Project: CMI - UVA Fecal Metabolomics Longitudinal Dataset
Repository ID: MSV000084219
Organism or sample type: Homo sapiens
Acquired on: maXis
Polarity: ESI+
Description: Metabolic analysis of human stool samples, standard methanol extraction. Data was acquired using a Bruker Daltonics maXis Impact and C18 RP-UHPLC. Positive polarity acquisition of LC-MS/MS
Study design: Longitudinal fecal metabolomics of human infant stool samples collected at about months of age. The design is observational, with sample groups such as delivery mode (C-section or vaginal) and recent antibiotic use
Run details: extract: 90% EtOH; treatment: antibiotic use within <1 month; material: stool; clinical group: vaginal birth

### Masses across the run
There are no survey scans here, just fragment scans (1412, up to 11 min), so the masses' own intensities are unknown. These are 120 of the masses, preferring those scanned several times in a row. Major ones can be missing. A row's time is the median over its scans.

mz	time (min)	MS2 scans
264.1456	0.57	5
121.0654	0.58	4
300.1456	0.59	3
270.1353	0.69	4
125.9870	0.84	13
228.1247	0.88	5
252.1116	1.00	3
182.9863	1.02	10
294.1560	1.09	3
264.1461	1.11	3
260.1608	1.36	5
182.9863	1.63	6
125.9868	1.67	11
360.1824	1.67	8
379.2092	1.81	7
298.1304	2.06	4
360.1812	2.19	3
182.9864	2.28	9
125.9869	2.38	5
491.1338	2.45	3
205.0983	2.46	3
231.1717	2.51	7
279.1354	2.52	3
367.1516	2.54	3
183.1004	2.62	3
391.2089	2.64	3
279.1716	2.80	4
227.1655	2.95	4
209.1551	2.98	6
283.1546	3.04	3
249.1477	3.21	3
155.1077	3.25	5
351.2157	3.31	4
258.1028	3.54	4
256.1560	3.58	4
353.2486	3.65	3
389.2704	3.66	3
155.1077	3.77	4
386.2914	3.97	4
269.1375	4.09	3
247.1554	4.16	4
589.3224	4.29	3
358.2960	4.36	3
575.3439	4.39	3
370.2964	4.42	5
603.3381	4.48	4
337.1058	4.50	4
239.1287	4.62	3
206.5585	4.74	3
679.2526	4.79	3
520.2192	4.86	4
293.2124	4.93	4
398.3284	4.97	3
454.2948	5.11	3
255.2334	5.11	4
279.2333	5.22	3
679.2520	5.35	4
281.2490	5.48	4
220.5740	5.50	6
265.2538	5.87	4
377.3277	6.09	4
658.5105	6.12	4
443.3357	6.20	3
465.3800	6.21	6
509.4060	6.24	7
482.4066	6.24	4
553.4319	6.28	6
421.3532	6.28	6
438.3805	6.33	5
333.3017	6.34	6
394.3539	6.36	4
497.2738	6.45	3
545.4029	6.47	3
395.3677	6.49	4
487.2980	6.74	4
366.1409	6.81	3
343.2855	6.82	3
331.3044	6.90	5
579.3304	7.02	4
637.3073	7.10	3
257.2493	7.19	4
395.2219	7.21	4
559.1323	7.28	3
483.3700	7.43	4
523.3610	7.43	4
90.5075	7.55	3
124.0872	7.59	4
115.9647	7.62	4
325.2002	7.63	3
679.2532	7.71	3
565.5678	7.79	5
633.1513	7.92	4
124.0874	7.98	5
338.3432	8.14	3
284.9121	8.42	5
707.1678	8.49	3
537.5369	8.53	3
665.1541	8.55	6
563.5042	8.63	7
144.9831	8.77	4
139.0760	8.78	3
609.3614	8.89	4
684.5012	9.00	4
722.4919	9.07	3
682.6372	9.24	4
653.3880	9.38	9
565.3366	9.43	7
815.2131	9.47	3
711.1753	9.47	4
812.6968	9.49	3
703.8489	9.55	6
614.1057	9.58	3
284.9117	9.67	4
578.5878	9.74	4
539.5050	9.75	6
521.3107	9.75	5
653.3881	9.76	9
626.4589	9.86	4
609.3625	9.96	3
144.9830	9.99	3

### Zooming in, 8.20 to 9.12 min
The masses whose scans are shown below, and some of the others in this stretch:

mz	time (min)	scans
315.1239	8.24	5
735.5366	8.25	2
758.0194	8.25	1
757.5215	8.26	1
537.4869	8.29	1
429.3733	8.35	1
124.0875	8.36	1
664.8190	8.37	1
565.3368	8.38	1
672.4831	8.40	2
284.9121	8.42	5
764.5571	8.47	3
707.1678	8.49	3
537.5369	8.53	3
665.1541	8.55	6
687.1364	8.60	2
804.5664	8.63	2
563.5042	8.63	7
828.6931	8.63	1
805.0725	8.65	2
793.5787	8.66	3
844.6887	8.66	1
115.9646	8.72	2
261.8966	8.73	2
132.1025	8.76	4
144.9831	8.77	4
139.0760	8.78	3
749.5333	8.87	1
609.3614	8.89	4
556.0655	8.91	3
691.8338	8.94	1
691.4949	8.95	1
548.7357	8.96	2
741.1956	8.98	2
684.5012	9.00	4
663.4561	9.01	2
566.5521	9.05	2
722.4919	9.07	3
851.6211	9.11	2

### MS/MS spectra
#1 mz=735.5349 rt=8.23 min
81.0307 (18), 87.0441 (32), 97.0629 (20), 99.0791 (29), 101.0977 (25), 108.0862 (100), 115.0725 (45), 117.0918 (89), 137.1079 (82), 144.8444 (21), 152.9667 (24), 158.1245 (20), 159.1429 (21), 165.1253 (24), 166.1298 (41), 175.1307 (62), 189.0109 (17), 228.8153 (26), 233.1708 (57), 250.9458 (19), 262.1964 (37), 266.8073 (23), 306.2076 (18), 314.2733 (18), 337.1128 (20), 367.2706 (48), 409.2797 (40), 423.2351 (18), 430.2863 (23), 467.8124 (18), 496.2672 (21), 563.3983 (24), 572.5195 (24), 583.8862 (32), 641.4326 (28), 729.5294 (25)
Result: Low-mass fragments fit 137.1079 C8H13N2+, 117.0918 C6H13O2+, 87.0441 C4H7O2+. Formula: undetermined. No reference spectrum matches.

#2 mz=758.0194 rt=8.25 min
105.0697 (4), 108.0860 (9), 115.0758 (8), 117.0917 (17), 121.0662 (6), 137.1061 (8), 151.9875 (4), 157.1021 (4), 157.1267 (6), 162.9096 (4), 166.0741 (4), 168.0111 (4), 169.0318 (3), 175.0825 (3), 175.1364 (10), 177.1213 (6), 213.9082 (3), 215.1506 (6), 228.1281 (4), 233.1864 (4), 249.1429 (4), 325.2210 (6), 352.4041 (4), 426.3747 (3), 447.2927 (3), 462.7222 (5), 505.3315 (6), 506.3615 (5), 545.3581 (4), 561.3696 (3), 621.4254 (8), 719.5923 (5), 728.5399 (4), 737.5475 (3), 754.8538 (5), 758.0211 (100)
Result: Low-mass fragments fit 157.1021 C12H13+, 121.0662 C8H9O+, 117.0917 C6H13O2+, 105.0697 C8H9+. Formula: undetermined. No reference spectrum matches.

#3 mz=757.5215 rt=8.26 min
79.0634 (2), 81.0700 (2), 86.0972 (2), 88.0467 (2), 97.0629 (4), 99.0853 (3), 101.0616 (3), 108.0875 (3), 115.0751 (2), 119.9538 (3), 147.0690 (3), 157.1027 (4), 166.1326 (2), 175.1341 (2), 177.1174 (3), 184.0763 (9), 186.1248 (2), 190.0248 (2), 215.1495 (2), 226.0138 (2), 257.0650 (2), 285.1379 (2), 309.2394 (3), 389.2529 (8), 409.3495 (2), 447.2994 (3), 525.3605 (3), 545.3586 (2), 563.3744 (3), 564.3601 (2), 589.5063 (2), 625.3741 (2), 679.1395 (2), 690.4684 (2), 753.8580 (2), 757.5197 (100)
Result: Low-mass fragments fit 157.1027 C12H13+, 86.0972 C5H12N+, 81.0700 C6H9+. Formula: undetermined. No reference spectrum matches.

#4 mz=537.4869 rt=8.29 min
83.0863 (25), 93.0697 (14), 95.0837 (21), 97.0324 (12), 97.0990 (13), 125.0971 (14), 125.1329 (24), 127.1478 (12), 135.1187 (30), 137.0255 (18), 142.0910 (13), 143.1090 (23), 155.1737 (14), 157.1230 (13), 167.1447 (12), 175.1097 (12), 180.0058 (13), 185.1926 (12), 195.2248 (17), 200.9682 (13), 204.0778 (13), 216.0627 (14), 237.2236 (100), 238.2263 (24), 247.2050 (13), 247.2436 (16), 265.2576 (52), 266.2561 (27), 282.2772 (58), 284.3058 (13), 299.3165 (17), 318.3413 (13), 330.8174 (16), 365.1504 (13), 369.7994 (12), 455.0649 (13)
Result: Tentative composition C34H65O4+. A better scan would help confirm this. Much of the strong signal is not assigned to this ion.

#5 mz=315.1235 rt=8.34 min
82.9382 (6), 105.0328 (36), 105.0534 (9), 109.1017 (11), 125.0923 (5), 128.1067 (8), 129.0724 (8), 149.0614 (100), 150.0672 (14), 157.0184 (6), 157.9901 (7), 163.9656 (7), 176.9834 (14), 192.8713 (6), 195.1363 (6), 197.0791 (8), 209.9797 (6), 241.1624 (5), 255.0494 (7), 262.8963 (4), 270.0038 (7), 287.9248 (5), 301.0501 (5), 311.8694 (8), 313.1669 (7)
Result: Tentative composition C18H19O5+. Much of the strong signal is not assigned to this ion.

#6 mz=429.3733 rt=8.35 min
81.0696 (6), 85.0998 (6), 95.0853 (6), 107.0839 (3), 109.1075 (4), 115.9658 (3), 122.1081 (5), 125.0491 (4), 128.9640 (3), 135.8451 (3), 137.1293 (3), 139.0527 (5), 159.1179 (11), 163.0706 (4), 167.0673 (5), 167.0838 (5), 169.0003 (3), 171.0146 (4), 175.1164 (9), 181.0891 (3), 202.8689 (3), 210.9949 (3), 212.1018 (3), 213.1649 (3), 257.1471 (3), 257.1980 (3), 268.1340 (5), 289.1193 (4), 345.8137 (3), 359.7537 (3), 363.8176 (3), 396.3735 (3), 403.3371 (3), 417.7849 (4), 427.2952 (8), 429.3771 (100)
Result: Tentative composition C29H49O2+.

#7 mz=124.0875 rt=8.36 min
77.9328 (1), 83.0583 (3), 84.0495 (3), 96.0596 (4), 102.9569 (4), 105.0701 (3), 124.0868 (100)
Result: Tentative composition C6H10N3+.

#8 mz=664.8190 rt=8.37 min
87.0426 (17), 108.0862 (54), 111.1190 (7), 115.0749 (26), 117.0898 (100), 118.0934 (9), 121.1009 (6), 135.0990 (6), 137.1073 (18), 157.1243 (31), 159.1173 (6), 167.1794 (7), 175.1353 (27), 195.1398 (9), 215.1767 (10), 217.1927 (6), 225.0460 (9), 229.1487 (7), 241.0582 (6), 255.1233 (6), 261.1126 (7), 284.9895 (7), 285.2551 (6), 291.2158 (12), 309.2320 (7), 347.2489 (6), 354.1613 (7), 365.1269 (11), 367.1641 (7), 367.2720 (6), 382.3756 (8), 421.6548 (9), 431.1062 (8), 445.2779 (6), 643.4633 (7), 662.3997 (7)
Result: Low-mass fragments fit 167.1794 C12H23+, 159.1173 C12H15+, 137.1073 C8H13N2+, 121.1009 C9H13+. Formula: undetermined. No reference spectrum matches.

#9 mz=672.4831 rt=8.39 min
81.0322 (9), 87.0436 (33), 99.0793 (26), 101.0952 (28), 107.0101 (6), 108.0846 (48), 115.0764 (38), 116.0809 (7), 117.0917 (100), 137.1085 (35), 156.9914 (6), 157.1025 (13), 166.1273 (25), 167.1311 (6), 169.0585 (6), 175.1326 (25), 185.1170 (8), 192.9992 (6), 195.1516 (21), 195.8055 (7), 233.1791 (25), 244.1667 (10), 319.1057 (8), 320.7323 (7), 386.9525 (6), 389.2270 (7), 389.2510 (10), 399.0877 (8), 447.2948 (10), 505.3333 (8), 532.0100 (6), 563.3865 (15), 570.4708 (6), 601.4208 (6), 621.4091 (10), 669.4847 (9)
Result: Low-mass fragments fit 157.1025 C12H13+, 137.1085 C8H13N2+, 117.0917 C6H13O2+, 115.0764 C6H11O2+, 87.0436 C4H7O2+. Formula: undetermined. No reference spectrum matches.

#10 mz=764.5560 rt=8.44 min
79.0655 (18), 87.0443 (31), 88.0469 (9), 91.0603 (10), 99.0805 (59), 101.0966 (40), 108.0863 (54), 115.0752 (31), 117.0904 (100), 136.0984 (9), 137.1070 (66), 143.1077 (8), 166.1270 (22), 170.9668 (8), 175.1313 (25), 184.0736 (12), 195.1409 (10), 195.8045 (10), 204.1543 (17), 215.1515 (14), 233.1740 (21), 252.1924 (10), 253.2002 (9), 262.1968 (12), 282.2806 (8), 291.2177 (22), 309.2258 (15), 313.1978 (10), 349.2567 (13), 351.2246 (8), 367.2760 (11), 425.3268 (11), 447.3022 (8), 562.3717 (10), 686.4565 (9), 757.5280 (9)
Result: Low-mass fragments fit 143.1077 C8H15O2+, 137.1070 C8H13N2+, 101.0966 C6H13O+, 87.0443 C4H7O2+. Formula: undetermined. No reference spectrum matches.

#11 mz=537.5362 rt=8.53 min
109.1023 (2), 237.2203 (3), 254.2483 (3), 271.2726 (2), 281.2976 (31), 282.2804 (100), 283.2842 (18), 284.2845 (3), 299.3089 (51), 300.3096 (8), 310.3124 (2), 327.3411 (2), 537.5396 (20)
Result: Tentatively N-[2-(hexadecanoylamino)ethyl]hexadecanamide, CCCCCCCCCCCCCCCC(=O)NCCNC(=O)CCCCCCCCCCCCCCC or a related isomer (C34H68N2O2, [M+H]+). Confidence 0.61. Class: Fatty Acyls. A better scan would help confirm this.
Peaks: m/z 281.2976 C18H37N2+; m/z 282.2804 C18H36NO+; m/z 537.5396 C34H69N2O2+ (precursor)

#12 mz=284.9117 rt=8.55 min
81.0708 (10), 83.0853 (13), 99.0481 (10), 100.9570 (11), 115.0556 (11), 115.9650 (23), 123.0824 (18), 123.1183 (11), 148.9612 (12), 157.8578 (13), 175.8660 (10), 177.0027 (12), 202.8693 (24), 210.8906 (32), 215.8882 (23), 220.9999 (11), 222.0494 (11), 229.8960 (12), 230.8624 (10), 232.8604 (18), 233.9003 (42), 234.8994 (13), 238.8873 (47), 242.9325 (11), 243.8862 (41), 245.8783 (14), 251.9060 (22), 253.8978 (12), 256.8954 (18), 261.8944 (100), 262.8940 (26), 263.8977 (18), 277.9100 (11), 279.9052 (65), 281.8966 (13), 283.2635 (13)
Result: Reads as inorganic or metal-containing ion. Confidence 0.65.

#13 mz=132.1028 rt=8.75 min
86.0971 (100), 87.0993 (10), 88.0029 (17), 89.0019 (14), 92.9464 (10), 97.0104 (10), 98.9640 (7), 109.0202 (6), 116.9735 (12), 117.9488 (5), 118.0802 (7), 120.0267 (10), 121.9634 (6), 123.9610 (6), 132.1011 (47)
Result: Likely formula C6H13NO2 ([M+H]+, ion C6H14NO2+). Confidence 0.94.
Possible structures for C6H13NO2 [M+H]+ (probability): Leucine, CC(C)CC(N)C(=O)O 0.13; Isoleucine, CCC(C)C(N)C(=O)O 0.06; Norleucine, CCCCC(N)C(=O)O 0.04; none of these 0.77
Peaks: m/z 86.0971 C5H12N+ (loss of CH2O2); m/z 132.1011 C6H14NO2+ (precursor)

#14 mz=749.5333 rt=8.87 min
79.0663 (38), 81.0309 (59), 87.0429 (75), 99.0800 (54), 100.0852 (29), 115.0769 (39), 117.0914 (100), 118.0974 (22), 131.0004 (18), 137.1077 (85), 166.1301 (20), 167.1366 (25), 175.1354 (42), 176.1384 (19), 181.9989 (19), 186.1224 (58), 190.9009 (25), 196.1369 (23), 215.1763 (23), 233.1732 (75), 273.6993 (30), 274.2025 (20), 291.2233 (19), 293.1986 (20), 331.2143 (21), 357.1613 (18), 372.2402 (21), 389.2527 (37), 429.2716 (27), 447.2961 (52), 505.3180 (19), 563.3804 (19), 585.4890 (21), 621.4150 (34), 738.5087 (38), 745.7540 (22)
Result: Low-mass fragments fit 137.1077 C8H13N2+. Formula: undetermined. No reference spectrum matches.

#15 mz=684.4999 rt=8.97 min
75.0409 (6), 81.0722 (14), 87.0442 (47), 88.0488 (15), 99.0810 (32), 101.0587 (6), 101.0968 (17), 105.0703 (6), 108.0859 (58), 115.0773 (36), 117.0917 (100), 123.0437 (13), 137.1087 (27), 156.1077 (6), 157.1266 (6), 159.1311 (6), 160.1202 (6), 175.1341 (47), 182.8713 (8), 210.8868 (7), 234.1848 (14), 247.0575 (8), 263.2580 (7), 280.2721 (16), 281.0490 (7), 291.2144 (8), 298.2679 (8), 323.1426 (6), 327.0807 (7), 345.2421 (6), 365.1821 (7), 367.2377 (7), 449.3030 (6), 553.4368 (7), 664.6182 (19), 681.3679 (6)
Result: Low-mass fragments fit 137.1087 C8H13N2+, 117.0917 C6H13O2+, 105.0703 C8H9+, 101.0968 C6H13O+, 99.0810 C6H11O+, 87.0442 C4H7O2+. Formula: undetermined. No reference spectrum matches.

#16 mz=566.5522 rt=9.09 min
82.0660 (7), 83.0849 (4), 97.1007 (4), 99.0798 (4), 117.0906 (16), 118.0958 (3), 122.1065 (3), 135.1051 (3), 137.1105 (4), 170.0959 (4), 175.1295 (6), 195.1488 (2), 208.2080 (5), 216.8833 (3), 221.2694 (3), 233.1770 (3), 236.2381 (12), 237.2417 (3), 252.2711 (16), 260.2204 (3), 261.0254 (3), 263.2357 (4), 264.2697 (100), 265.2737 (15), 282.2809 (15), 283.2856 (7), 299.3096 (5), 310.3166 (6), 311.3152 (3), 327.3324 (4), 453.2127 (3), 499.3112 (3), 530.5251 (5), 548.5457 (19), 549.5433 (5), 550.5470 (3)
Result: Level 3: Cer 18:1;O2/18:0 | C36H71NO3 | [M+H]+. Double-bond positions are not determined.
Peaks: m/z 82.0660 C5H8N+; m/z 97.1007 C7H13+; m/z 117.0906 C6H13O2+; m/z 208.2080 C14H26N+; m/z 236.2381 C16H30N+; m/z 252.2711 C17H34N+; m/z 264.2697 C18H34N+; m/z 282.2809 C18H36NO+; m/z 548.5457 C36H70NO2+ (loss of H2O)

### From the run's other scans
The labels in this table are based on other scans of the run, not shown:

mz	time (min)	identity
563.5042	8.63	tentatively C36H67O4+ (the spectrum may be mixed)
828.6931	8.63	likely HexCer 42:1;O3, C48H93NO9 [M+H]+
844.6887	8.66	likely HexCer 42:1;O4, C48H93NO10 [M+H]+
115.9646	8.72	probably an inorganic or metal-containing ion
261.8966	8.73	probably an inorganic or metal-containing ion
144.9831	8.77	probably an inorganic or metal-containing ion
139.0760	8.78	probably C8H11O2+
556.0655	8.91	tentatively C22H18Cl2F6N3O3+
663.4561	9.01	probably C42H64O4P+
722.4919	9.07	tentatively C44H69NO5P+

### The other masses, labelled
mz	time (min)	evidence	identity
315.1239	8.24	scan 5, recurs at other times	tentatively C18H19O5+ (the spectrum may be mixed) (perhaps background, or a peak's tail)
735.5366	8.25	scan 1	not assigned
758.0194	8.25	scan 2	not assigned
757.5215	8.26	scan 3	not assigned
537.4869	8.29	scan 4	tentatively C34H65O4+ (the spectrum may be mixed)
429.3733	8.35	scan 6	tentatively C29H49O2+
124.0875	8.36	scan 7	tentatively C6H10N3+
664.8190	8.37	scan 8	not assigned
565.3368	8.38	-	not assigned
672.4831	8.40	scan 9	not assigned
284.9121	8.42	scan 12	probably an inorganic or metal-containing ion
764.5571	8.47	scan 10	not assigned
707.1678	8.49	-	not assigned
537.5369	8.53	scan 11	tentatively N-[2-(hexadecanoylamino)ethyl]hexadecanamide or an isomer, C34H68N2O2 [M+H]+, usually a lab contaminant
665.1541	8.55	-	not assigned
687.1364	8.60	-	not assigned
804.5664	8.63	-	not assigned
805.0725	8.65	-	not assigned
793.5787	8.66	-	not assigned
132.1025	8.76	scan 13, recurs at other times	probably C6H13NO2 [M+H]+ (perhaps background, or a peak's tail)
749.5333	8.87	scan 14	not assigned
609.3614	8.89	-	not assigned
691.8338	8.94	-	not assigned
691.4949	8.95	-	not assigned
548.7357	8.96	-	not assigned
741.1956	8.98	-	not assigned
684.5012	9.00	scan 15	not assigned
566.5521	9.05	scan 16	Cer 18:1;O2/18:0, C36H71NO3 [M+H]+
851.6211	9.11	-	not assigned